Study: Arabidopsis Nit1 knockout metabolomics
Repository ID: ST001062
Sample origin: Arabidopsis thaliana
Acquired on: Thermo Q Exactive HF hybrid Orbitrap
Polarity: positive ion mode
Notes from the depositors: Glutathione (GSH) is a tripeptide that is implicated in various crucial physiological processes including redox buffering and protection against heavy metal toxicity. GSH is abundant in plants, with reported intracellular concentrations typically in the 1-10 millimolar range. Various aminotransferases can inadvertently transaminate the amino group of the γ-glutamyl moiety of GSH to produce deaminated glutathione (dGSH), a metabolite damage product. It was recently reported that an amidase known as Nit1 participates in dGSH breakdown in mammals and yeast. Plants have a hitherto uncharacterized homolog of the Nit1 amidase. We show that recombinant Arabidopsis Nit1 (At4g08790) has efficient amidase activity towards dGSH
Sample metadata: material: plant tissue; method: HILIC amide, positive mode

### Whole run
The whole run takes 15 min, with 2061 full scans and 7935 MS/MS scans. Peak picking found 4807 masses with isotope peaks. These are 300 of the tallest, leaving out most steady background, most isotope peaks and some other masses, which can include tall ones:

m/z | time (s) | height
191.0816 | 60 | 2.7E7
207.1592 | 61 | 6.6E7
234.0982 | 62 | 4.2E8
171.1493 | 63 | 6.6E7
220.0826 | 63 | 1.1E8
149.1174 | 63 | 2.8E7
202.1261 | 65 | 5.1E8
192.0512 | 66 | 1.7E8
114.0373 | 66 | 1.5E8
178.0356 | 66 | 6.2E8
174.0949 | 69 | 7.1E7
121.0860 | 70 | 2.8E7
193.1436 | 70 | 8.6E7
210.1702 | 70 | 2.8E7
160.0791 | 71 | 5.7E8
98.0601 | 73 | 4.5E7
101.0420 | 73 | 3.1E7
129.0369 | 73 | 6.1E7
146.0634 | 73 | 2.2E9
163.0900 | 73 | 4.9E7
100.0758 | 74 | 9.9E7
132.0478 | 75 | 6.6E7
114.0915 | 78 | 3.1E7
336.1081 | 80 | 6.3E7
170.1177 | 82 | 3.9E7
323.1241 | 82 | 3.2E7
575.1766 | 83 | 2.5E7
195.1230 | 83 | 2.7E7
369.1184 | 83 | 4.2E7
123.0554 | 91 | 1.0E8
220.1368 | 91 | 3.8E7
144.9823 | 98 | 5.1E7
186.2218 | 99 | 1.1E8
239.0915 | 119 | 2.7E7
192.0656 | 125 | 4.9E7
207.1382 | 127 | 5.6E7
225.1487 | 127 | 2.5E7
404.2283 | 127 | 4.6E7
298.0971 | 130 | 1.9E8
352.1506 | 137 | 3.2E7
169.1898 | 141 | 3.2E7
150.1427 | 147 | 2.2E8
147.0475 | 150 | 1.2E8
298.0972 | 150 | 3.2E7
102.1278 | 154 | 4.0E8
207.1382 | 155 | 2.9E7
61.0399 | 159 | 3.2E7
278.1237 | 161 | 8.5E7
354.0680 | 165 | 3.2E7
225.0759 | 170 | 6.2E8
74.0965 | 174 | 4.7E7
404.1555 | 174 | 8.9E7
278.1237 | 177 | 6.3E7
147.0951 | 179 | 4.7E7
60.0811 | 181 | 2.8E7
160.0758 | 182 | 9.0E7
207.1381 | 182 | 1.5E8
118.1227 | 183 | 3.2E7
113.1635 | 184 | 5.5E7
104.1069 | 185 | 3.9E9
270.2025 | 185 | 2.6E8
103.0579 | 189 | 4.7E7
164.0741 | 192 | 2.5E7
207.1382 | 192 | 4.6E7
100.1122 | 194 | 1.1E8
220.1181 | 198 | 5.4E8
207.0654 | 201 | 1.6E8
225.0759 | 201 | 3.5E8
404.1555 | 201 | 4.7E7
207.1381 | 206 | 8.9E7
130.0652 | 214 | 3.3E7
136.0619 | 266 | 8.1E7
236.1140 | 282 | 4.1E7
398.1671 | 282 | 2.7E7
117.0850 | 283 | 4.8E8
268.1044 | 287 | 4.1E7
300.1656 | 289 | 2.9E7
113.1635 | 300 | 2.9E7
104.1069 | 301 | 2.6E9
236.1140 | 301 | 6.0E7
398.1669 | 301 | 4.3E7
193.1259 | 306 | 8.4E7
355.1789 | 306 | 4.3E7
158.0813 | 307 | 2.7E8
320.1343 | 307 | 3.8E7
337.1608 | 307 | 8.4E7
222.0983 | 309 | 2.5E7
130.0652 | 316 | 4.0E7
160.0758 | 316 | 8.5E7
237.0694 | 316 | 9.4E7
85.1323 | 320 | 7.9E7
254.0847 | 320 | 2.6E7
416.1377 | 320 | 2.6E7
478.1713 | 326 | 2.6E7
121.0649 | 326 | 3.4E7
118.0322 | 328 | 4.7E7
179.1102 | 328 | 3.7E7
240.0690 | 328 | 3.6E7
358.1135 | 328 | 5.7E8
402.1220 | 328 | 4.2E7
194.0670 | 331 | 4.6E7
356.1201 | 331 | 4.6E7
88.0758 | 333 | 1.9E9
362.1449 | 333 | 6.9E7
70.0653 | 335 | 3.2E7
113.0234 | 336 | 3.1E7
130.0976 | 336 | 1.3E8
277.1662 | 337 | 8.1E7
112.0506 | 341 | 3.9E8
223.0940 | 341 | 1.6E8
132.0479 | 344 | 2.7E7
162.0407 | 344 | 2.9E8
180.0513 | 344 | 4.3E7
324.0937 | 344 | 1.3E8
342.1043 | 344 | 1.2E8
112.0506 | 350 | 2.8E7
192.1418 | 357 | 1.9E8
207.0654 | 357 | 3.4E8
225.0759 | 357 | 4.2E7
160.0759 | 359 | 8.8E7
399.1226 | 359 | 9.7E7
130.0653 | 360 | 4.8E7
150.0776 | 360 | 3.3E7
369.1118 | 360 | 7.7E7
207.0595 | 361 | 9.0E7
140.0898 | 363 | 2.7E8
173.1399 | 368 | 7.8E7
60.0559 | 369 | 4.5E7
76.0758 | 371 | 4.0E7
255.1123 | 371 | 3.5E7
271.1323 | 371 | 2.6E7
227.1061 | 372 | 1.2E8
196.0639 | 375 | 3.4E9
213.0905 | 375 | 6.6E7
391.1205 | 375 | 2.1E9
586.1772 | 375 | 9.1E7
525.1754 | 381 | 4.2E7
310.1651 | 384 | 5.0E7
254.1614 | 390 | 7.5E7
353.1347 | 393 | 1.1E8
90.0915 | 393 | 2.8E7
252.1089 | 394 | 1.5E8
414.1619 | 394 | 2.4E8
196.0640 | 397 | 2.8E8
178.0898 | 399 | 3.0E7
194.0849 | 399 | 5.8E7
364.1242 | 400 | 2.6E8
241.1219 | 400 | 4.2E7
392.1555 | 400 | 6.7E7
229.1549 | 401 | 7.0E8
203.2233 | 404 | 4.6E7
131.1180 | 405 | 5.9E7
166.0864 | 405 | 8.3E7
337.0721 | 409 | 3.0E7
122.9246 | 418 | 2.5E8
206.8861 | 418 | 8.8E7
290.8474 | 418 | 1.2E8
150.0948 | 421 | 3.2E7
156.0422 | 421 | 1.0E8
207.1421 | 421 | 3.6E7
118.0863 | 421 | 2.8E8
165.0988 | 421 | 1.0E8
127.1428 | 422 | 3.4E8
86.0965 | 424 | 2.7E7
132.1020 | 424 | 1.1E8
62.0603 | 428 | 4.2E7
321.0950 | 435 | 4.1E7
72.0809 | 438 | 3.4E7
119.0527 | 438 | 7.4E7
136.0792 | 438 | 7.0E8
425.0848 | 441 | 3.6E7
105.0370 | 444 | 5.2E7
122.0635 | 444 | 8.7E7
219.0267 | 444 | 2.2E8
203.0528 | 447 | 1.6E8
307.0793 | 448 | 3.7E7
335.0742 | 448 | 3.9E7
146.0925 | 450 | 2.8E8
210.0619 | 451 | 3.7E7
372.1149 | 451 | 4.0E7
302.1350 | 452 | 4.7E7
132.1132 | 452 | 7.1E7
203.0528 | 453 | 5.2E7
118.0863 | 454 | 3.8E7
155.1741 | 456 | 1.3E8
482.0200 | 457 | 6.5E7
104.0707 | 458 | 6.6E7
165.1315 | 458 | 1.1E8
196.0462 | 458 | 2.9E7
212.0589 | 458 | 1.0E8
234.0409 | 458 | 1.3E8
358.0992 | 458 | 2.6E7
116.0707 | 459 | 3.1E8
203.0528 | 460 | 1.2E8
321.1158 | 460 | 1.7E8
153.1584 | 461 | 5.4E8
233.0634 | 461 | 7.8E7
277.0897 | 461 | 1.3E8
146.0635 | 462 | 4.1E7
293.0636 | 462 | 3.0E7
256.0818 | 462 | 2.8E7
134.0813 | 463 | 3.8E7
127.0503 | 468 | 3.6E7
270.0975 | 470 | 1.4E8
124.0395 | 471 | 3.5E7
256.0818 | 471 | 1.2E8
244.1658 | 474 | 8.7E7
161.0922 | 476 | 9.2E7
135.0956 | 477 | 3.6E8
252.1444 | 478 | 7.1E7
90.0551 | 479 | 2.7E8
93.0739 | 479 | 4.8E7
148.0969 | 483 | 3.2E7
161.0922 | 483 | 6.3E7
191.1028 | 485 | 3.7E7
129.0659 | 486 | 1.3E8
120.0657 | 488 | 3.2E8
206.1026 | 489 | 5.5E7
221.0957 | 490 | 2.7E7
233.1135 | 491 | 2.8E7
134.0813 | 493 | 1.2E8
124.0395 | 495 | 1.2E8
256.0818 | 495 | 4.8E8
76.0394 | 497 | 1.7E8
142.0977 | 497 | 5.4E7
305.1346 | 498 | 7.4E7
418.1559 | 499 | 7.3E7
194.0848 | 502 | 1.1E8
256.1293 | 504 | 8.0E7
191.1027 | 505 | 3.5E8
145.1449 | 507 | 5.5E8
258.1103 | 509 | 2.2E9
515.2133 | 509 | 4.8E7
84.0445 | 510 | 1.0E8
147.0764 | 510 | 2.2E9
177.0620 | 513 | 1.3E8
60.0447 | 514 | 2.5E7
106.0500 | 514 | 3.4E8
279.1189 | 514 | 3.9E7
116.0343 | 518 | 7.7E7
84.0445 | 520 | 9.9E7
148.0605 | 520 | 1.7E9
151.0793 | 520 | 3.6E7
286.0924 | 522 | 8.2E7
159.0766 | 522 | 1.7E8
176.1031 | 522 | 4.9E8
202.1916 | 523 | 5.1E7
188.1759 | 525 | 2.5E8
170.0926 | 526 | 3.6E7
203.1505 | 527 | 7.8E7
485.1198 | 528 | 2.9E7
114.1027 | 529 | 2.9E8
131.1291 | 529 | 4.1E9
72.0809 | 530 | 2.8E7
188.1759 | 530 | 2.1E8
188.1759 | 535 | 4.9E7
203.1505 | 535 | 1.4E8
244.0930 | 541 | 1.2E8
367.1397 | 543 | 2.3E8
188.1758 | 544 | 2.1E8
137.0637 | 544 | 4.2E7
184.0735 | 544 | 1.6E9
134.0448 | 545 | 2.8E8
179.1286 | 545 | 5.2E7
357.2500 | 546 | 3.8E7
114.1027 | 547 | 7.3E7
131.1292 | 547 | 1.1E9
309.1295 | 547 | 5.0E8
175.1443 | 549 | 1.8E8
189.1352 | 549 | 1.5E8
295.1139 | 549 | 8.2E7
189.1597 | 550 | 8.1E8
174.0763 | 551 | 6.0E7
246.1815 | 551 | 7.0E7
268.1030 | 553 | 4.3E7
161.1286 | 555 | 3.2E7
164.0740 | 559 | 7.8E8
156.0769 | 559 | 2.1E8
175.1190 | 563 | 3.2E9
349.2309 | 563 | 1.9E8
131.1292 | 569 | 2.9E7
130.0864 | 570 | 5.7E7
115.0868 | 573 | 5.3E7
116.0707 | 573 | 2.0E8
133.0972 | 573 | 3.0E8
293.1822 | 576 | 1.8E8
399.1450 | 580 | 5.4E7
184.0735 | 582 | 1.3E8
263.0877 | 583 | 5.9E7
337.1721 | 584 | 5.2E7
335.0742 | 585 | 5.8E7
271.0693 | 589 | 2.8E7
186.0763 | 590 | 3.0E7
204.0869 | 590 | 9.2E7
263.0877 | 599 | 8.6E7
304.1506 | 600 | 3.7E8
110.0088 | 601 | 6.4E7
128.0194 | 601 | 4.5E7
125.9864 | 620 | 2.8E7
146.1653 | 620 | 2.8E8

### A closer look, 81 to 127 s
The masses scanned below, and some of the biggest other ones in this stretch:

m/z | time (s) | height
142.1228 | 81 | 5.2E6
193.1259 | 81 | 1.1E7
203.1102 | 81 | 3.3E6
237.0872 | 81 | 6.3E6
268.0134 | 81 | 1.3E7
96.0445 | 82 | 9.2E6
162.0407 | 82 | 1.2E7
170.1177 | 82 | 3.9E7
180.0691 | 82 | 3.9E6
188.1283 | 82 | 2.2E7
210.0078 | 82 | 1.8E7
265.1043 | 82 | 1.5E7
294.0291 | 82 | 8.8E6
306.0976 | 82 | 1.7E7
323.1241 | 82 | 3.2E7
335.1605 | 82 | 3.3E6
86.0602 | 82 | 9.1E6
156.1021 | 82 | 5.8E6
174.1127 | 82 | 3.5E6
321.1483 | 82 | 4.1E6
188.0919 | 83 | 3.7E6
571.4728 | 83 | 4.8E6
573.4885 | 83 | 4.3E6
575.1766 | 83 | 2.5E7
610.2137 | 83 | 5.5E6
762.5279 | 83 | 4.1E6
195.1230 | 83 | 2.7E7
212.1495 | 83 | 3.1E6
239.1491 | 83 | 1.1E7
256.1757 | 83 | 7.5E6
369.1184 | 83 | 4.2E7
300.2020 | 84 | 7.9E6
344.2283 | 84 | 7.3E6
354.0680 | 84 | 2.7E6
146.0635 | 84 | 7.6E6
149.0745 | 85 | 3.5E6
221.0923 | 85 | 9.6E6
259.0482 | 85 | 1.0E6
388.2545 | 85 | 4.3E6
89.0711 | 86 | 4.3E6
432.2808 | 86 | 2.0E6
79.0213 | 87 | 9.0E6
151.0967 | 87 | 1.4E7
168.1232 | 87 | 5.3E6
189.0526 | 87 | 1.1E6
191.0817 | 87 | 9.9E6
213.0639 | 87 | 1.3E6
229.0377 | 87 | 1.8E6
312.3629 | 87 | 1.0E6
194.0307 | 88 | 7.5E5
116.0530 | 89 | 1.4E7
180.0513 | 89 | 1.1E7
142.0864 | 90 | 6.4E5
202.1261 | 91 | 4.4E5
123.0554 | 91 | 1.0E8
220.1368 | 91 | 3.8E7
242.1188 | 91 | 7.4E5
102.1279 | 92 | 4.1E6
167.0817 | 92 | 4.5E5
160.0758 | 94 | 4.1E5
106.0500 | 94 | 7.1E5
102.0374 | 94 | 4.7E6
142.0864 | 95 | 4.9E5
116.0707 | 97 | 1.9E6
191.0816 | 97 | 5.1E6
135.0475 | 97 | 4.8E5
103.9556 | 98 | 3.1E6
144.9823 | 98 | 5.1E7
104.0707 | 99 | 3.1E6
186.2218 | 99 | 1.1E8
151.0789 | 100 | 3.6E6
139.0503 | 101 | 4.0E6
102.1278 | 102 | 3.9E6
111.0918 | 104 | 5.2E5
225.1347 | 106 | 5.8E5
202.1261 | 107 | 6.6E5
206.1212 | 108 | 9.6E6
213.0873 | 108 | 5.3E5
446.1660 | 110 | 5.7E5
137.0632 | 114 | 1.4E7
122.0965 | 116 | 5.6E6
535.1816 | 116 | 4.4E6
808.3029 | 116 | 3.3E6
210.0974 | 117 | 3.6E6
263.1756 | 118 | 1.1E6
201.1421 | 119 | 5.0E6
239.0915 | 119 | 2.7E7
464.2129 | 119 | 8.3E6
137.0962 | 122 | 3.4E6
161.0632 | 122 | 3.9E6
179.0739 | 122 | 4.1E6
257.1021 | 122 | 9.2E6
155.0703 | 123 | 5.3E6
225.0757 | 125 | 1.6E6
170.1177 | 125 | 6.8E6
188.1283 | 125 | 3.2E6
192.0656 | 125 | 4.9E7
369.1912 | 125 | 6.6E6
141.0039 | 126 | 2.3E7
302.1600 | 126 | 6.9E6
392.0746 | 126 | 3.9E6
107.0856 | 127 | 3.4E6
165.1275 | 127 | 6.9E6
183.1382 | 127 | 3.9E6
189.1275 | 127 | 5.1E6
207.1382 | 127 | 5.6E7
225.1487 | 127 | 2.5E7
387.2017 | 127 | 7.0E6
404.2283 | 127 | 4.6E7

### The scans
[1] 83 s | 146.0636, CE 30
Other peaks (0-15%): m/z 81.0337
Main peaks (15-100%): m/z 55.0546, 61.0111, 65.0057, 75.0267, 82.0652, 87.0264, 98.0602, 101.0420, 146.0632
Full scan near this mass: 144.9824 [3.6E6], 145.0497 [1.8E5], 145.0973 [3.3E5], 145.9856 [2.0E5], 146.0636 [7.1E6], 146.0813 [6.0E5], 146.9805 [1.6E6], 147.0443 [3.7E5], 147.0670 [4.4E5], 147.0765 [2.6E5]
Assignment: The ion is C6H12NOS+. Likely class: Sulfoxides.
Peak formulas, by exact mass: 55.0546 C4H7+ loss of C2H5NOS | 61.0111 C2H5S+ loss of C4H7NO | 65.0057 CH5OS+ loss of C5H7N | 75.0267 C3H7S+ loss of C3H5NO | 81.0337 C5H5O+ | 82.0652 C5H8N+ loss of CH4OS | 87.0264 C4H7S+ loss of C2H5NO | 98.0602 C5H8NO+ loss of CH4S | 101.0420 C5H9S+ loss of CH3NO | 146.0632 C6H12NOS+ precursor

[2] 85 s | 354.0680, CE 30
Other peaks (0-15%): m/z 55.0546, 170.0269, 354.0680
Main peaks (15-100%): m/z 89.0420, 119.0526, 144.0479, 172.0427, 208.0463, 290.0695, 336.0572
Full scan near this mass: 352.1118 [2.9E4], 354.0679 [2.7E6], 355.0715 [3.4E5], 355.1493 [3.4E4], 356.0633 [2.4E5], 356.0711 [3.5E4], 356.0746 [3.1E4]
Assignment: Mass differences fit H2O to 336.0572. Low-mass fragments fit 55.0546 C4H7+. Formula candidates: C12H20NO7S2+ 0.17.

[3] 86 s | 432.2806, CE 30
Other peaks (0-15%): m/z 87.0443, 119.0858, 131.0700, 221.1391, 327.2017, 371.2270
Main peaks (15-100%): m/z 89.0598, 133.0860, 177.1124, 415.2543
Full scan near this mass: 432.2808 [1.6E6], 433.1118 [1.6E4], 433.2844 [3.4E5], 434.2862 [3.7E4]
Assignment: [M+NH4]+ of C18H38O10, probably Nonaethylene glycol, OCCOCCOCCOCCOCCOCCOCCOCCOCCO. Likely class: Organooxygen compounds.
Peak formulas, by exact mass: 87.0443 C4H7O2+ | 89.0598 C4H9O2+ (*CCOCCO) | 133.0860 C6H13O3+ (*CCOCCOCCO) | 177.1124 C8H17O4+ (*CCOCCOCCOCCO) | 415.2543 C18H39O10+ loss of NH3
Structure candidates for C18H38O10 [M+NH4]+, most likely first: Nonaethylene glycol, OCCOCCOCCOCCOCCOCCOCCOCCOCCO, p=0.88 | something else, p=0.12

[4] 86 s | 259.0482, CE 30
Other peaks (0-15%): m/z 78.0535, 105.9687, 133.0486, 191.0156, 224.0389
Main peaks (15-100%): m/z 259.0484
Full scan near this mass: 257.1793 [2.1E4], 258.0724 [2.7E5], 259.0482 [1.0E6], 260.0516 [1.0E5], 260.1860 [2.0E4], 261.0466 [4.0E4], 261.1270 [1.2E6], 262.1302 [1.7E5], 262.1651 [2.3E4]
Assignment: The ion is C11H12KN2O3+. Another ion of the same compound would help confirm this.

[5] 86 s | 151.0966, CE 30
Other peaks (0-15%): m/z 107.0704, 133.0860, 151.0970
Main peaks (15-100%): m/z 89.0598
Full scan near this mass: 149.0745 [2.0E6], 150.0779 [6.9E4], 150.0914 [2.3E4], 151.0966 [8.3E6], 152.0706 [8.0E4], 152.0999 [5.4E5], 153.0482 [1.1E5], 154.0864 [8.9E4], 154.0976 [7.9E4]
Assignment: [M+H]+ of C6H14O4, probably Triethylene glycol, OCCOCCOCCO. Likely class: Organooxygen compounds.
Peak formulas, by exact mass: 89.0598 C4H9O2+ (*CCOCCO) | 151.0970 C6H15O4+ precursor
Structure candidates for C6H14O4 [M+H]+, most likely first: Triethylene glycol, OCCOCCOCCO, p=0.73 | something else, p=0.27

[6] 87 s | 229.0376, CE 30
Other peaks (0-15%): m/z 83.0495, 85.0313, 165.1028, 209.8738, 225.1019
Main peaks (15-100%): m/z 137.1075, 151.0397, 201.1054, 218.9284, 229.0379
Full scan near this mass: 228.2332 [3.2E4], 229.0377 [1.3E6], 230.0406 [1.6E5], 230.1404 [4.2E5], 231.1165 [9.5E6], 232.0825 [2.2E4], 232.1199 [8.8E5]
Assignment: The ion is C10H10KN2O2+. Another ion of the same compound would help confirm this.

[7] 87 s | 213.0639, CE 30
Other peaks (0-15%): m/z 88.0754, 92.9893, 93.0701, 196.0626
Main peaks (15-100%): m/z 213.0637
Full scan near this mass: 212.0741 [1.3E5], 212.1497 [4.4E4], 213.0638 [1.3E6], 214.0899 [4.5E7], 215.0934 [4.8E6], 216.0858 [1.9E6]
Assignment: Comes out with scan 6, and the two masses fit one molecule, C10H10N2O2, as [M+K]+ there and [M+Na]+ here. So this ion is probably C10H10N2NaO2+.

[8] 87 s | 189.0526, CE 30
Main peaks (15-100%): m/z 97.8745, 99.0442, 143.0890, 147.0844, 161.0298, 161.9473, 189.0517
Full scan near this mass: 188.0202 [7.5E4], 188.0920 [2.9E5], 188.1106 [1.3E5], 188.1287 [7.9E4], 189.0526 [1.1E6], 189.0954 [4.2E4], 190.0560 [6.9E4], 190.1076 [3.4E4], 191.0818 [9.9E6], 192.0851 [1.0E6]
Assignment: Appears at about the same time as scan 5, and together they fit one molecule, C6H14O4, as [M+H]+ there and [M+K]+ here. That would make the ion C6H14KO4+.

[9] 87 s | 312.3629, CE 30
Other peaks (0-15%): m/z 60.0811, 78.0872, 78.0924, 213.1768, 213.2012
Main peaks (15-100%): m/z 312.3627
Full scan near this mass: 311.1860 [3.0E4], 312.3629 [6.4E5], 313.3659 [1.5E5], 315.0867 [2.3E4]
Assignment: Ion formula probably C21H46N+. This scan alone may not settle the call.

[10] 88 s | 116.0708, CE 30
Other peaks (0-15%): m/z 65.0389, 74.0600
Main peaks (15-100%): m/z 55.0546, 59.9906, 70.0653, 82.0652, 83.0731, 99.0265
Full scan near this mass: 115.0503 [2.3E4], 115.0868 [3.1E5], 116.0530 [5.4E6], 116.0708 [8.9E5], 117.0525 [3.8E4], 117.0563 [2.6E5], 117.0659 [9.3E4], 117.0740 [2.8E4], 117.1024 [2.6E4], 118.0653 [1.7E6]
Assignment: The ion is C5H10NO2+. The spectrum may be mixed.

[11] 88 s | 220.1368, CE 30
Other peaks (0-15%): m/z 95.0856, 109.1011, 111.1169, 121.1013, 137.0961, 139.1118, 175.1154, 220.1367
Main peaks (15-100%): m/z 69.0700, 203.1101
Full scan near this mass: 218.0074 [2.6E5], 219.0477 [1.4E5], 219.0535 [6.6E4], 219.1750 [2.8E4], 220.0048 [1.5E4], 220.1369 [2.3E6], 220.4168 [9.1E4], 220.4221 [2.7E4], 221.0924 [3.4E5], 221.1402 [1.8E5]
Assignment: The ion is C10H22NO2S+.
Peak formulas, by exact mass: 69.0700 C5H9+ | 95.0856 C7H11+ | 111.1169 C8H15+ | 139.1118 C9H15O+ | 175.1154 C9H19OS+ loss of CH3NO | 203.1101 C10H19O2S+ loss of NH3 | 220.1367 C10H22NO2S+ precursor

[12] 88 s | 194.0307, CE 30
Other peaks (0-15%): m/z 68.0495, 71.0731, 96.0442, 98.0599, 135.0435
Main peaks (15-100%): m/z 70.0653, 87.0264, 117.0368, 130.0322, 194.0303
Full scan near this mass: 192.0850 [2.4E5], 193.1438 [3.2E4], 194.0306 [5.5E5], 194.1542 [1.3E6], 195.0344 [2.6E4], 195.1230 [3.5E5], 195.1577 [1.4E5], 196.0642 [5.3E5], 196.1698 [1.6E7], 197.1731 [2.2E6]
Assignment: Ion formula probably C6H12NO2S2+. The spectrum may be mixed.
Peak formulas, by exact mass: 68.0495 C4H6N+ | 70.0653 C4H8N+ | 87.0264 C4H7S+ | 96.0442 C5H6NO+ | 98.0599 C5H8NO+ loss of CH4OS2 | 117.0368 C5H9OS+ loss of CH3NOS | 130.0322 C5H8NOS+ loss of CH4OS | 194.0303 C6H12NO2S2+ precursor
Structure candidates for C6H11NO2S2 [M+H]+, most likely first: C[S+]([O-])C=CCCNC(=O)S (in silico), p=0.14 | something else, p=0.86

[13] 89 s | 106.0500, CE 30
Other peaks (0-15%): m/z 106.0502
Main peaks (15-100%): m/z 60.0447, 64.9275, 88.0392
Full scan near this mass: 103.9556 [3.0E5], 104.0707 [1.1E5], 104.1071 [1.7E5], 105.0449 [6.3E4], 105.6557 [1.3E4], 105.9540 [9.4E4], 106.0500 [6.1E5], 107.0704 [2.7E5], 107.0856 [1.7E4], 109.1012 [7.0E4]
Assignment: Ion C3H8NO3+, likely [M+H]+ of C3H7NO3; structure open. Likely class: Carboxylic acids and derivatives.
Peak formulas, by exact mass: 60.0447 C2H6NO+ loss of CH2O2 | 88.0392 C3H6NO2+ loss of H2O | 106.0502 C3H8NO3+ precursor
Structure candidates for C3H7NO3 [M+H]+, most likely first: SERINE, NC(CO)C(=O)O, p=0.41 | something else, p=0.59

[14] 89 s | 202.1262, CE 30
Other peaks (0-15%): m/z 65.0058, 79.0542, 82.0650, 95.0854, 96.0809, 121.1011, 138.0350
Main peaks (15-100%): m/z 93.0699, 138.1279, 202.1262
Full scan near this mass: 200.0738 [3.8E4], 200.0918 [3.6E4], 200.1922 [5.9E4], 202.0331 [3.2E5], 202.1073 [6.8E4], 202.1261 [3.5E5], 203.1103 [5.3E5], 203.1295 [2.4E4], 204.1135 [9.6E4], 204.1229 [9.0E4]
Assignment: [M+H]+ of C10H19NOS: 9-methanesulfinylnonanenitrile, C[S+]([O-])CCCCCCCCC#N, or an isomer much like it. Likely class: Sulfoxides.
Peak formulas, by exact mass: 65.0058 CH5OS+ | 79.0542 C6H7+ | 82.0650 C5H8N+ | 93.0699 C7H9+ | 95.0854 C7H11+ | 96.0809 C6H10N+ | 121.1011 C9H13+ | 138.1279 C9H16N+ loss of CH4OS | 202.1262 C10H20NOS+ precursor
Structure candidates for C10H19NOS [M+H]+, most likely first: 9-methanesulfinylnonanenitrile, C[S+]([O-])CCCCCCCCC#N, p=0.46 | something else, p=0.54

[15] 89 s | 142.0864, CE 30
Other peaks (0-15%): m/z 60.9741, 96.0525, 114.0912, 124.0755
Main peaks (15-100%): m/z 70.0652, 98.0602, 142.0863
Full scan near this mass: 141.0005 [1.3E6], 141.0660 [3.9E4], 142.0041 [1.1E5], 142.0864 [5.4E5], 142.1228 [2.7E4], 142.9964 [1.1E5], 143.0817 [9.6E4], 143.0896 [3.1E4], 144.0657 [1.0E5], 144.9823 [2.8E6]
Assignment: The ion is C7H12NO2+.
Peak formulas, by exact mass: 70.0652 C4H8N+ loss of C3H4O2 | 98.0602 C5H8NO+ loss of C2H4O | 114.0912 C6H12NO+ loss of CO | 124.0755 C7H10NO+ loss of H2O | 142.0863 C7H12NO2+ precursor

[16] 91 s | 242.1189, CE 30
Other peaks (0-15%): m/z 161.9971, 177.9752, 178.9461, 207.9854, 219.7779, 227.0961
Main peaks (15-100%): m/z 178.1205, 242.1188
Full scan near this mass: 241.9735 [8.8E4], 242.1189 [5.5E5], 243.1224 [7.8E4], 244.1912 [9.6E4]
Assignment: The ion is C10H21NNaO2S+. Another ion of the same compound would help confirm this.
Peak formulas, by exact mass: 178.1205 C9H17NNaO+ loss of CH4OS | 242.1188 C10H21NNaO2S+ precursor

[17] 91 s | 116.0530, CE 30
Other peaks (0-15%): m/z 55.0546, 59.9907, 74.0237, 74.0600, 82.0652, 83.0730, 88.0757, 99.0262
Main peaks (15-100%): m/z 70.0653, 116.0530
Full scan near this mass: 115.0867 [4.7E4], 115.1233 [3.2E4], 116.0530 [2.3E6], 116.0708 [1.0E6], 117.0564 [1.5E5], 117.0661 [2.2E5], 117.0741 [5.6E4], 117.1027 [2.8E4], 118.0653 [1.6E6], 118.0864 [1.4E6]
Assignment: The ion is C5H10NS+.
Peak formulas, by exact mass: 55.0546 C4H7+ loss of CH3NS | 59.9907 CH2NS+ loss of C4H8 | 70.0653 C4H8N+ loss of CH2S | 82.0652 C5H8N+ loss of H2S | 99.0262 C5H7S+ loss of NH3 | 116.0530 C5H10NS+ precursor

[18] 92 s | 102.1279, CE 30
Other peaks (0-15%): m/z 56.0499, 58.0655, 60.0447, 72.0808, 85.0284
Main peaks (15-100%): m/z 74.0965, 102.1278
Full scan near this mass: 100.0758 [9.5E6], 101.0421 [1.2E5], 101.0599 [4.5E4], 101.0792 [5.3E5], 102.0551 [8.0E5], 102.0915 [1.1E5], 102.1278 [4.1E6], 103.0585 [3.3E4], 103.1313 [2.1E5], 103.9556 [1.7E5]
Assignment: The ion is C6H16N+.
Peak formulas, by exact mass: 58.0655 C3H8N+ loss of C3H8 | 72.0808 C4H10N+ loss of C2H6 | 74.0965 C4H12N+ loss of C2H4 | 102.1278 C6H16N+ precursor

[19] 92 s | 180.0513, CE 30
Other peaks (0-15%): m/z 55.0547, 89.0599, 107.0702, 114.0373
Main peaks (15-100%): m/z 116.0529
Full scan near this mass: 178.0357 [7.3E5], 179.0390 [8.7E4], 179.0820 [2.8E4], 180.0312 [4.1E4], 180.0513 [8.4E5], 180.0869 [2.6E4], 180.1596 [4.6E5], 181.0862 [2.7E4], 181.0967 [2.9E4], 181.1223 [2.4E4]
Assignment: Ion C6H14NOS2+, likely [M+H]+ of C6H13NOS2; structure open.
Peak formulas, by exact mass: 114.0373 C5H8NS+ | 116.0529 C5H10NS+ loss of CH4OS
Structure candidates for C6H13NOS2 [M+H]+, most likely first: N-(4-methylsulfinylbutyl)methanethioamide, CS(=O)CCCCNC=S, p=0.11 | diethylcarbamothioyl-methyl-oxidosulfanium, CCN(CC)C(=S)[S+](C)[O-], p=0.04 | something else, p=0.85

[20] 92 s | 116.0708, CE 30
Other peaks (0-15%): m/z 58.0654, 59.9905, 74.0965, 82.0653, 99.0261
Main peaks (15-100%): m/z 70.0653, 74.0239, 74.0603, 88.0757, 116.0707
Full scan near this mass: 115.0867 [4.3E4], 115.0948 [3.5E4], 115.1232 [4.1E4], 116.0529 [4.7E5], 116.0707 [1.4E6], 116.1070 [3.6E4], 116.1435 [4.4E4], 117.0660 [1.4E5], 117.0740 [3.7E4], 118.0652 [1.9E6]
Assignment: Ion C5H10NO2+, likely [M+H]+ of C5H9NO2; structure open.
Peak formulas, by exact mass: 70.0653 C4H8N+ loss of CH2O2 | 74.0239 C2H4NO2+ loss of C3H6 | 74.0603 C3H8NO+ loss of C2H2O | 88.0757 C4H10NO+ loss of CO | 116.0707 C5H10NO2+ precursor

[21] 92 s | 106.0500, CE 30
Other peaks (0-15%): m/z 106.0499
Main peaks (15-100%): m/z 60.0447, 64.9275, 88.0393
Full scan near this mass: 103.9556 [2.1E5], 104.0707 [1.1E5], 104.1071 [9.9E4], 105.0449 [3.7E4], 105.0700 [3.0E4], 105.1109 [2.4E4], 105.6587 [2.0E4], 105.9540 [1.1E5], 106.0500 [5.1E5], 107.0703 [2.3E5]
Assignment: Ion C3H8NO3+, likely [M+H]+ of C3H7NO3; structure open.
Peak formulas, by exact mass: 60.0447 C2H6NO+ loss of CH2O2 | 88.0393 C3H6NO2+ loss of H2O | 106.0499 C3H8NO3+ precursor
Structure candidates for C3H7NO3 [M+H]+, most likely first: SERINE, NC(CO)C(=O)O, p=0.41 | something else, p=0.59

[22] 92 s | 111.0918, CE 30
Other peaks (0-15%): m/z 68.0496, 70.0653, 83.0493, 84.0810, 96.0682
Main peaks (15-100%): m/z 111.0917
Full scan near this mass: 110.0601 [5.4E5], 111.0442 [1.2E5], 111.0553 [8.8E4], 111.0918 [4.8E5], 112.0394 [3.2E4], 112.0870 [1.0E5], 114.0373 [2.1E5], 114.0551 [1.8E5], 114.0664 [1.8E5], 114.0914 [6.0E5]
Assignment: The ion is C6H11N2+.
Peak formulas, by exact mass: 68.0496 C4H6N+ loss of C2H5N | 70.0653 C4H8N+ loss of C2H3N | 84.0810 C5H10N+ loss of HCN | 111.0917 C6H11N2+ precursor

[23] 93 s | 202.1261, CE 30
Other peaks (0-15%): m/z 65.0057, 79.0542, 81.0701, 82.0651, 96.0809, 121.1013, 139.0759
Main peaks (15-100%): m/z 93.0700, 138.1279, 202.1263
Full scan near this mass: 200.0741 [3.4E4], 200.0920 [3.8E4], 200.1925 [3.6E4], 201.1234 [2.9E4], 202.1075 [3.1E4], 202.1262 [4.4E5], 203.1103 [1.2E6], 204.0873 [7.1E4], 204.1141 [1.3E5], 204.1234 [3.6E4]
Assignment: Tentative: 9-methanesulfinylnonanenitrile (C10H19NOS, [M+H]+), O=S(C)CCCCCCCCC#N, or a close isomer.
Peak formulas, by exact mass: 79.0542 C6H7+ | 81.0701 C6H9+ | 82.0651 C5H8N+ | 93.0700 C7H9+ | 96.0809 C6H10N+ | 121.1013 C9H13+ | 138.1279 C9H16N+ loss of CH4OS | 202.1263 C10H20NOS+ precursor

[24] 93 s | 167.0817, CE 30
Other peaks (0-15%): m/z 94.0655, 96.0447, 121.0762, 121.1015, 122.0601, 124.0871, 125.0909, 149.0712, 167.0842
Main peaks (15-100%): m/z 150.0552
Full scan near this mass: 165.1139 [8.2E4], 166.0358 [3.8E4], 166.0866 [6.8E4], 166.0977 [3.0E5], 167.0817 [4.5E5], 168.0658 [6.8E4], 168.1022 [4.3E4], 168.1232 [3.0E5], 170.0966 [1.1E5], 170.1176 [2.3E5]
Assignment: Ion C8H11N2O2+, likely [M+H]+ of C8H10N2O2; structure open.
Peak formulas, by exact mass: 122.0601 C7H8NO+ loss of CH3NO | 150.0552 C8H8NO2+ loss of NH3

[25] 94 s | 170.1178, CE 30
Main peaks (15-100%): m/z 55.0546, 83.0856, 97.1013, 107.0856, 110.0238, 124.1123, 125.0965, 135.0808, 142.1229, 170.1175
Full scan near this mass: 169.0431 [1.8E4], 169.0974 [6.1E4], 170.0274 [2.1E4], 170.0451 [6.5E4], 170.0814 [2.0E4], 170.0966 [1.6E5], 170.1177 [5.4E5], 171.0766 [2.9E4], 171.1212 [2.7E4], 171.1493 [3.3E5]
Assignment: The ion is C9H16NO2+.
Peak formulas, by exact mass: 55.0546 C4H7+ | 83.0856 C6H11+ loss of C3H5NO2 | 97.1013 C7H13+ loss of C2H3NO2 | 107.0856 C8H11+ loss of CH5NO2 | 124.1123 C8H14N+ loss of CH2O2 | 125.0965 C8H13O+ loss of CH3NO | 135.0808 C9H11O+ loss of H2O + NH3 | 142.1229 C8H16NO+ loss of CO | 170.1175 C9H16NO2+ precursor

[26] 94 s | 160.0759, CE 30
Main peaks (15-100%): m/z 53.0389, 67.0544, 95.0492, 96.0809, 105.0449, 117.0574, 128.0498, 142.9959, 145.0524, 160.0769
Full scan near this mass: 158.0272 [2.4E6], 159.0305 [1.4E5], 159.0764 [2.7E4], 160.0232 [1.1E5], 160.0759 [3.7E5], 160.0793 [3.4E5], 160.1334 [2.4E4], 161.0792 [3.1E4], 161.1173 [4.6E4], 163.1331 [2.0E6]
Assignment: The ion is C10H10NO+.
Peak formulas, by exact mass: 53.0389 C4H5+ | 67.0544 C5H7+ loss of C5H3NO | 95.0492 C6H7O+ loss of C4H3N | 117.0574 C8H7N+• | 128.0498 C9H6N+ loss of CH4O | 145.0524 C9H7NO+• | 160.0769 C10H10NO+ precursor

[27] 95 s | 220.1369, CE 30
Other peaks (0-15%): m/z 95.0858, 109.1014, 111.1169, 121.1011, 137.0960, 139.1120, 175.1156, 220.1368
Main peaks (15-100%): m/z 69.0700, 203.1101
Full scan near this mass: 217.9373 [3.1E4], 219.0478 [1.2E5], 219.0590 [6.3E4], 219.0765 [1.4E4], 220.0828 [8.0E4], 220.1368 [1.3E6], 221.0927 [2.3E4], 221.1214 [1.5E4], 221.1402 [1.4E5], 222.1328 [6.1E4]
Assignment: The ion is C10H22NO2S+.
Peak formulas, by exact mass: 69.0700 C5H9+ | 95.0858 C7H11+ | 111.1169 C8H15+ | 139.1120 C9H15O+ | 175.1156 C9H19OS+ loss of CH3NO | 203.1101 C10H19O2S+ loss of NH3 | 220.1368 C10H22NO2S+ precursor

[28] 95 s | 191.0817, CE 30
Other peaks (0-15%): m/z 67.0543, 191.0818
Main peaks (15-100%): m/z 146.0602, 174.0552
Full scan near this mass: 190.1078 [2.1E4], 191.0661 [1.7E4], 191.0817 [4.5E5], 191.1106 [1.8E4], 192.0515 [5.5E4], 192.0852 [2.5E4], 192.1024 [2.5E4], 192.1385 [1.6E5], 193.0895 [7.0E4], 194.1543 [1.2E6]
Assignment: The ion is C10H11N2O2+. Likely class: Indoles and derivatives.
Peak formulas, by exact mass: 146.0602 C9H8NO+ loss of CH3NO | 174.0552 C10H8NO2+ loss of NH3 | 191.0818 C10H11N2O2+ precursor

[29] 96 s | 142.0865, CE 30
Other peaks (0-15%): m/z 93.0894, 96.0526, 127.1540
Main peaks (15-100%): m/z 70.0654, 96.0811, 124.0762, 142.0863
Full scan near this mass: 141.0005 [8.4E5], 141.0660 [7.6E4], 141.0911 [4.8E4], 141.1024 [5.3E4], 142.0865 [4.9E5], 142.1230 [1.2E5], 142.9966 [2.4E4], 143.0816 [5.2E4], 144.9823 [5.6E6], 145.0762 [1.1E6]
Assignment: Ion C7H12NO2+, likely [M+H]+ of C7H11NO2; structure open.
Peak formulas, by exact mass: 70.0654 C4H8N+ loss of C3H4O2 | 96.0811 C6H10N+ loss of CH2O2 | 124.0762 C7H10NO+ loss of H2O | 142.0863 C7H12NO2+ precursor
Structure candidates for C7H11NO2 [M+H]+, most likely first: 2-hydroxy-1,2,5,6,7,8-hexahydropyrrolizin-3-one, O=C1C(O)CC2CCCN12, p=0.07 | 2-(1-hydroxyethenyl)pyrrolidine-1-carbaldehyde, C=C(O)C1CCCN1C=O, p=0.04 | 1-pyrrolidin-2-ylpropane-1,2-dione, CC(=O)C(=O)C1CCCN1, p=0.04 | something else, p=0.85

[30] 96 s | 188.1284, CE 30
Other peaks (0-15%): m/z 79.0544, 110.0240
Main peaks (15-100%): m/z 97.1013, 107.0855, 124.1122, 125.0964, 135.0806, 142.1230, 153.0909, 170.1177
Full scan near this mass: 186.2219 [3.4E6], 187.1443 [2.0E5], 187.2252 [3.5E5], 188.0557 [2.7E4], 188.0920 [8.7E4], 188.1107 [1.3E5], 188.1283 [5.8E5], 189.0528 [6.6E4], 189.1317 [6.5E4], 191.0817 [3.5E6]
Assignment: Ion C9H18NO3+, likely [M+H]+ of C9H17NO3; structure open. Likely class: Fatty Acyls.
Peak formulas, by exact mass: 79.0544 C6H7+ | 97.1013 C7H13+ loss of C2H5NO3 | 107.0855 C8H11+ | 124.1122 C8H14N+ loss of CH2O2 + H2O | 125.0964 C8H13O+ loss of CH5NO2 | 135.0806 C9H11O+ loss of 2 H2O + NH3 | 142.1230 C8H16NO+ loss of CH2O2 | 153.0909 C9H13O2+ loss of H2O + NH3 | 170.1177 C9H16NO2+ loss of H2O
Structure candidates for C9H17NO3 [M+H]+, most likely first: 9-amino-9-oxononanoic acid, NC(=O)CCCCCCCC(=O)O, p=0.35 | 8-amino-7-oxononanoic acid, CC(N)C(=O)CCCCCC(=O)O, p=0.07 | 8-amino-2-methyl-8-oxooctanoic acid, CC(CCCCCC(N)=O)C(=O)O, p=0.05 | something else, p=0.53

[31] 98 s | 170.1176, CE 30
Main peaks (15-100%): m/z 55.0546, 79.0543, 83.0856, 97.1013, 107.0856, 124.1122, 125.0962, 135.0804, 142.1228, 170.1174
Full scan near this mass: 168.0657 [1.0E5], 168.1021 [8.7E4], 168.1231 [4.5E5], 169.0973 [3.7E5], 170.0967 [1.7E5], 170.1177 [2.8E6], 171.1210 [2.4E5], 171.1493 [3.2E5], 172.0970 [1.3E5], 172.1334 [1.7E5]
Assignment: The ion is C9H16NO2+.
Peak formulas, by exact mass: 55.0546 C4H7+ | 79.0543 C6H7+ loss of C3H9NO2 | 83.0856 C6H11+ loss of C3H5NO2 | 97.1013 C7H13+ loss of C2H3NO2 | 107.0856 C8H11+ loss of CH5NO2 | 124.1122 C8H14N+ loss of CH2O2 | 125.0962 C8H13O+ loss of CH3NO | 135.0804 C9H11O+ loss of H2O + NH3 | 142.1228 C8H16NO+ loss of CO | 170.1174 C9H16NO2+ precursor

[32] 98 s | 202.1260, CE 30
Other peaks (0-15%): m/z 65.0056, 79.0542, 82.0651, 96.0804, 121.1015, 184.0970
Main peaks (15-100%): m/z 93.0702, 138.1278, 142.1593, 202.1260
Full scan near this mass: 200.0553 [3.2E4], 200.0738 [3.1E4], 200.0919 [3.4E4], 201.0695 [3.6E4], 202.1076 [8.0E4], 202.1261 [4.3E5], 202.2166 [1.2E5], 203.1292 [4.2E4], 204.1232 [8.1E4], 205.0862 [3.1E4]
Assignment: Level 3: C10H19NOS | [M+H]+ | 9-methanesulfinylnonanenitrile or isomer | S(C)(=O)CCCCCCCCC#N.
Peak formulas, by exact mass: 79.0542 C6H7+ | 82.0651 C5H8N+ | 93.0702 C7H9+ | 96.0804 C6H10N+ | 121.1015 C9H13+ | 138.1278 C9H16N+ loss of CH4OS | 202.1260 C10H20NOS+ precursor

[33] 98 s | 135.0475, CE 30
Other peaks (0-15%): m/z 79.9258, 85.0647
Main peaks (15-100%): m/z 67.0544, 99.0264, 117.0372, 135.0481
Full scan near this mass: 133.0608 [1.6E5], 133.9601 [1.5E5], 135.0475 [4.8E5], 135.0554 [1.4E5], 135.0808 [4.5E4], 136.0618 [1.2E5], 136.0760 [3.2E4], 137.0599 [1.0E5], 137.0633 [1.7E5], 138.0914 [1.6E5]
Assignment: Mass differences fit H2O to 117.0372, 2 H2O to 99.0264. Formula candidates: C5H11O2S+ 0.89. If right, neutral C5H10O2S, [M+H]+. Assuming C5H11O2S+: assigned product ions: 117.0372 C5H9OS+, 99.0264 C5H7S+, 85.0647 C5H9O+, 67.0544 C5H7+.

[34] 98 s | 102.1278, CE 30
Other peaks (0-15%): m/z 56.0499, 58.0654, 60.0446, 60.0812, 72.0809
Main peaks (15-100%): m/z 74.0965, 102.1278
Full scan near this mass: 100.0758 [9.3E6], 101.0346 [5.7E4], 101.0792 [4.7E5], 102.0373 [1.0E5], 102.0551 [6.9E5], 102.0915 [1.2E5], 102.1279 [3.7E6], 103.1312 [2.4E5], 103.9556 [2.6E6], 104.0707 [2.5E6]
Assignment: Ion C6H16N+, likely [M+H]+ of C6H15N; structure open. Likely class: Organonitrogen compounds.
Peak formulas, by exact mass: 58.0654 C3H8N+ loss of C3H8 | 72.0809 C4H10N+ loss of C2H6 | 74.0965 C4H12N+ loss of C2H4 | 102.1278 C6H16N+ precursor
Structure candidates for C6H15N [M+H]+, most likely first: Triethylamine, CCN(CC)CC, p=0.45 | something else, p=0.55

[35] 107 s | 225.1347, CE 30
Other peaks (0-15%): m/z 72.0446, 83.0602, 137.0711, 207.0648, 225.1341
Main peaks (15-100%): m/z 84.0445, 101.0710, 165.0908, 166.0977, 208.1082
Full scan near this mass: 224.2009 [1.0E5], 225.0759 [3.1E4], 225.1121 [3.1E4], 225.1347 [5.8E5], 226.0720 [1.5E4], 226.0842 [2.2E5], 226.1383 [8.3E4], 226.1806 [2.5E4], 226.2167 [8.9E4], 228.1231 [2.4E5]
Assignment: The ion is C10H17N4O2+.
Peak formulas, by exact mass: 72.0446 C3H6NO+ | 83.0602 C4H7N2+ | 84.0445 C4H6NO+ | 101.0710 C4H9N2O+ | 137.0711 C7H9N2O+ loss of C3H8N2O | 166.0977 C8H12N3O+ loss of C2H5NO | 208.1082 C10H14N3O2+ loss of NH3 | 225.1341 C10H17N4O2+ precursor

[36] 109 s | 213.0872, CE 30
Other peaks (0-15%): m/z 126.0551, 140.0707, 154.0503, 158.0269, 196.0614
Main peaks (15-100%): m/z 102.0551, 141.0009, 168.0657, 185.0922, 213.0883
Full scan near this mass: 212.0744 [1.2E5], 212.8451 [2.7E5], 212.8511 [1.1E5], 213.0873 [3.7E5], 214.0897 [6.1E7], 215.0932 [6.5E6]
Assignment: Mass differences fit CH3NO to 168.0657. Low-mass fragments fit 168.0657 C8H10NO3+, 154.0503 C7H8NO3+, 140.0707 C7H10NO2+, 126.0551 C6H8NO2+, 102.0551 C4H8NO2+. The spectrum may be mixed.

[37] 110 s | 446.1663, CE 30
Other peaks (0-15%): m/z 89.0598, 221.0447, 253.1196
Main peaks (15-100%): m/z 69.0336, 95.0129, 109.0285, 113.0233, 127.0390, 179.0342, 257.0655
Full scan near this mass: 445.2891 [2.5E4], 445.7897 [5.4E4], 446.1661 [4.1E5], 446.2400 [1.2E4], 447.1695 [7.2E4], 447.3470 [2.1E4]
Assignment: Ion C19H28NO11+, likely [M+NH4]+ of C19H24O11; structure open.
Peak formulas, by exact mass: 69.0336 C4H5O+ | 89.0598 C4H9O2+ | 95.0129 C5H3O2+ | 109.0285 C6H5O2+ | 113.0233 C5H5O3+ | 127.0390 C6H7O3+ | 179.0342 C9H7O4+ | 221.0447 C11H9O5+ | 257.0655 C11H13O7+

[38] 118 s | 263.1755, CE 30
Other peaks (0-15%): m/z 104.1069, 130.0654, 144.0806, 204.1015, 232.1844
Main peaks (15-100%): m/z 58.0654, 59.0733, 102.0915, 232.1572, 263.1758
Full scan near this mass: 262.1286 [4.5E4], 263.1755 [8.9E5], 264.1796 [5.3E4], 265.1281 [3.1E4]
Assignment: Ion C15H23N2O2+, likely [M]+ of C15H23N2O2; structure open. Likely class: Indoles and derivatives.
Peak formulas, by exact mass: 58.0654 C3H8N+ | 102.0915 C5H12NO+ | 104.1069 C5H14NO+ | 130.0654 C9H8N+ | 232.1572 C14H20N2O+• | 263.1758 C15H23N2O2+ precursor
Structure candidates for C15H23N2O2 [M]+, most likely first: COn1cc(CC(O)C[N+](C)(C)C)c2ccccc21 (in silico), p=0.15 | COn1cc(COCC[N+](C)(C)C)c2ccccc21 (in silico), p=0.04 | something else, p=0.81

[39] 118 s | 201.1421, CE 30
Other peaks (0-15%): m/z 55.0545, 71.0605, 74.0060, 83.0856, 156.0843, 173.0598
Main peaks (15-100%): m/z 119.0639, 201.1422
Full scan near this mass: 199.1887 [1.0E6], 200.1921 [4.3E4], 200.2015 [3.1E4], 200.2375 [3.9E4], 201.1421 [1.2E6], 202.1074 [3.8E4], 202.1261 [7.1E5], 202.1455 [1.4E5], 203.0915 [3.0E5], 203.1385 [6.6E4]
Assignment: Ion C10H21N2S+, likely [M+H]+ of C10H20N2S; structure open. Likely class: Organonitrogen compounds.
Peak formulas, by exact mass: 55.0545 C4H7+ | 71.0605 C3H7N2+ | 74.0060 C2H4NS+ | 83.0856 C6H11+ | 119.0639 C4H11N2S+ loss of C6H10 | 156.0843 C8H14NS+ loss of C2H7N | 201.1422 C10H21N2S+ precursor
Structure candidates for C10H20N2S [M+H]+, most likely first: CSC(=NC1CCCCC1)N(C)C (in silico), p=0.20 | something else, p=0.80

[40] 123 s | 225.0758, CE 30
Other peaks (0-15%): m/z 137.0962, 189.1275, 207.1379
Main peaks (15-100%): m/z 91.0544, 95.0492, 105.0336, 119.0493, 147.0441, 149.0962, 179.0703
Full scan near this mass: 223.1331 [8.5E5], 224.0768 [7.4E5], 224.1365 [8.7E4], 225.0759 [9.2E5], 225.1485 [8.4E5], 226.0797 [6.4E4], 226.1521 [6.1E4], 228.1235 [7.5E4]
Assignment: Ion C11H13O5+, likely [M+H]+ of C11H12O5; structure open.
Peak formulas, by exact mass: 91.0544 C7H7+ | 95.0492 C6H7O+ | 105.0336 C7H5O+ | 119.0493 C8H7O+ | 137.0962 C9H13O+ loss of C2O4 | 147.0441 C9H7O2+ loss of C2H6O3 | 179.0703 C10H11O3+ loss of CH2O2

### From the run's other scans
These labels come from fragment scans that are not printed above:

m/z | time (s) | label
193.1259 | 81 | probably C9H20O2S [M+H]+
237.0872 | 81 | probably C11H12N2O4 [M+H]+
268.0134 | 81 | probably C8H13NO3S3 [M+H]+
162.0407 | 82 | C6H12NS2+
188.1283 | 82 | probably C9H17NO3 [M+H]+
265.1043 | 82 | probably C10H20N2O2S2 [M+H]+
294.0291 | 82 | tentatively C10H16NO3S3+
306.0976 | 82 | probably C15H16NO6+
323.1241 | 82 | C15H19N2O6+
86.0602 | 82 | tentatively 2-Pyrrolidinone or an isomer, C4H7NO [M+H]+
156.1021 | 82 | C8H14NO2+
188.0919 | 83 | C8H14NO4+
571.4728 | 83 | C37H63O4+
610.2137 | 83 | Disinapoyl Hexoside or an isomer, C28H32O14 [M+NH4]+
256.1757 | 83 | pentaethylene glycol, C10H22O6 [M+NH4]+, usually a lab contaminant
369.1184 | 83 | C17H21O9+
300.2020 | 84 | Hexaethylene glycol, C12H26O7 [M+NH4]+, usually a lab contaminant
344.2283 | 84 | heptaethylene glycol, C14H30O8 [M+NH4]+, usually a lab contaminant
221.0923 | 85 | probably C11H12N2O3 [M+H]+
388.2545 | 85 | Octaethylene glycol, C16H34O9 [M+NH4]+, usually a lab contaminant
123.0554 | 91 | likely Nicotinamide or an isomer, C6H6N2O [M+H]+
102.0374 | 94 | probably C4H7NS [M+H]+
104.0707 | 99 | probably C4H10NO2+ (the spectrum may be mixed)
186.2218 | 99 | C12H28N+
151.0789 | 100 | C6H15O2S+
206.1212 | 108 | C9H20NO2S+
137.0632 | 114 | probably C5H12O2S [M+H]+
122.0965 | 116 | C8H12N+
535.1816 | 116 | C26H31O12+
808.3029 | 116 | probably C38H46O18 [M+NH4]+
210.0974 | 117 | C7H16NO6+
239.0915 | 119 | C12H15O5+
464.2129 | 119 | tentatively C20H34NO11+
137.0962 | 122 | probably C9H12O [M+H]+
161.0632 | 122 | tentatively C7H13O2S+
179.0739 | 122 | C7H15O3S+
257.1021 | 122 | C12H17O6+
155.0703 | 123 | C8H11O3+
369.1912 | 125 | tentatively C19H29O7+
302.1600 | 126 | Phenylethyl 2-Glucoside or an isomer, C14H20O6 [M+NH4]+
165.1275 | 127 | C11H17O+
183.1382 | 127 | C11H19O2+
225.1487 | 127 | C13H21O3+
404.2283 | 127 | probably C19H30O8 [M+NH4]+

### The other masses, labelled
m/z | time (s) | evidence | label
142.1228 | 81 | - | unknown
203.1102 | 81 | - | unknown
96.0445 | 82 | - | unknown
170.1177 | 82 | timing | probably [M+H-H2O]+ of the molecule that gives 188.1283 (C9H17NO3)
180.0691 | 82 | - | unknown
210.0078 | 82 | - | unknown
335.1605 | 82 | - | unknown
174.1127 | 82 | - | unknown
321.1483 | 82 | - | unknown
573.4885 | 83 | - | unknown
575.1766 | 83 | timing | probably [M+H-H2O]+ of the molecule that gives 610.2137 (Disinapoyl Hexoside or an isomer)
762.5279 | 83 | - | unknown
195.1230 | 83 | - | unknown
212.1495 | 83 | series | likely a PEG-type polymer or detergent, in a series with steps of C2H4O
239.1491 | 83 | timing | probably [M+H]+ of the molecule that gives 256.1757 (pentaethylene glycol), usually a lab contaminant
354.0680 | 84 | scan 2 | unknown
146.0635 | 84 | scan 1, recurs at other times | C6H12NOS+ (perhaps background, or a peak's tail)
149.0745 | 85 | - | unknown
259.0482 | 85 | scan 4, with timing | probably [M+K]+ of the molecule that gives 221.0923 (C11H12N2O3)
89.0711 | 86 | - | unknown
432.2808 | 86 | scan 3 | likely Nonaethylene glycol, C18H38O10 [M+NH4]+, usually a lab contaminant
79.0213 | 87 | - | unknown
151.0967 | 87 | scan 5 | likely Triethylene glycol, C6H14O4 [M+H]+, usually a lab contaminant
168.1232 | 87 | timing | probably [M+NH4]+ of the molecule that gives 151.0967 (likely Triethylene glycol), usually a lab contaminant
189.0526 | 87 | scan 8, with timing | probably [M+K]+ of the molecule that gives 151.0967 (likely Triethylene glycol), usually a lab contaminant
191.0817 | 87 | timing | probably [M+H]+ of the molecule that gives 229.0377 (C10H10N2O2)
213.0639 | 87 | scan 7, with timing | probably [M+Na]+ of the molecule that gives 229.0377 (C10H10N2O2)
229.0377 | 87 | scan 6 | probably C10H10KN2O2+, which with 191.0817 and 213.0639 fits [M+K]+ of C10H10N2O2
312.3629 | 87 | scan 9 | tentatively C21H46N+
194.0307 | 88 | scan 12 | tentatively C6H12NO2S2+ (the spectrum may be mixed)
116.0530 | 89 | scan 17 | C5H10NS+
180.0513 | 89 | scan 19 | probably C6H13NOS2 [M+H]+
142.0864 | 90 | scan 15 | C7H12NO2+
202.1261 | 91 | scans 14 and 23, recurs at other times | 9-methanesulfinylnonanenitrile or an isomer, C10H19NOS [M+H]+ (perhaps background, or a peak's tail)
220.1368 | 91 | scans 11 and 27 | C10H22NO2S+
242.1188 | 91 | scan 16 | probably C10H21NNaO2S+
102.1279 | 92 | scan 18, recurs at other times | C6H16N+ (perhaps background, or a peak's tail)
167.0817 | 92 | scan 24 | probably C8H10N2O2 [M+H]+
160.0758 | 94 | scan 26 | C10H10NO+
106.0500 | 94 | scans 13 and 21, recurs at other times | probably C3H7NO3 [M+H]+ (perhaps background, or a peak's tail)
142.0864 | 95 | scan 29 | probably C7H11NO2 [M+H]+
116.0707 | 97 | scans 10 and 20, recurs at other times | probably C5H9NO2 [M+H]+ (perhaps background, or a peak's tail)
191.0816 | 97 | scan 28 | C10H11N2O2+
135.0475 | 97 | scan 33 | unknown
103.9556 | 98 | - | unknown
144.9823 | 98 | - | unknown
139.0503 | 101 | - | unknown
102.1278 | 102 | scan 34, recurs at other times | probably C6H15N [M+H]+ (perhaps background, or a peak's tail)
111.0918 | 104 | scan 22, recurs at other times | C6H11N2+ (perhaps background, or a peak's tail)
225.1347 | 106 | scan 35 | C10H17N4O2+
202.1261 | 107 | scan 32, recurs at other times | tentatively 9-methanesulfinylnonanenitrile or an isomer, C10H19NOS [M+H]+ (perhaps background, or a peak's tail)
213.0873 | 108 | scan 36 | unknown
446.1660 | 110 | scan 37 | probably C19H24O11 [M+NH4]+
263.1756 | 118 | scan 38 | probably C15H23N2O2 [M]+
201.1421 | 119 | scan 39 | probably C10H20N2S [M+H]+
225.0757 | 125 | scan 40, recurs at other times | probably C11H12O5 [M+H]+ (perhaps background, or a peak's tail)
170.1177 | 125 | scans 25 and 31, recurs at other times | C9H16NO2+ (perhaps background, or a peak's tail)
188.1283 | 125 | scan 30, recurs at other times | probably C9H17NO3 [M+H]+ (perhaps background, or a peak's tail)
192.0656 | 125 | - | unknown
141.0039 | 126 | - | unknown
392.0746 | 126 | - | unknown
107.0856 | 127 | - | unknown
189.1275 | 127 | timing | probably [M+H-2H2O]+ of the molecule that gives 225.1487 (C13H20O3)
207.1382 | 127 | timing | probably [M+H-H2O]+ of the molecule that gives 225.1487 (C13H20O3)
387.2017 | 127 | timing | probably [M+H]+ of the molecule that gives 404.2283 (C19H30O8)

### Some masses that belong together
- At 82 s, 2 masses probably come from one molecule, C9H17NO3: 188.1283 [M+H]+ and 170.1177 [M+H-H2O]+.
- At 83 s, 2 masses probably come from one molecule, Disinapoyl Hexoside or an isomer (C28H32O14): 610.2137 [M+NH4]+ and 575.1766 [M+H-H2O]+.
- At 83 s, 2 masses probably come from one molecule, pentaethylene glycol (C10H22O6), usually a lab contaminant: 256.1757 [M+NH4]+ and 239.1491 [M+H]+.
- At 85 s, 2 masses probably come from one molecule, C11H12N2O3: 221.0923 [M+H]+ and 259.0482 [M+K]+.
- At 87 s, 3 masses probably come from one molecule, likely Triethylene glycol (C6H14O4), usually a lab contaminant: 151.0967 [M+H]+, 168.1232 [M+NH4]+ and 189.0526 [M+K]+.
- At 87 s, 3 masses probably come from one molecule, C10H10N2O2: 229.0377 [M+K]+, 191.0817 [M+H]+ and 213.0639 [M+Na]+.
- At 127 s, 2 masses probably come from one molecule, C19H30O8: 404.2283 [M+NH4]+ and 387.2017 [M+H]+.
- At 127 s, 3 masses probably come from one molecule, C13H20O3: 225.1487 [M+H]+, 207.1382 [M+H-H2O]+ and 189.1275 [M+H-2H2O]+.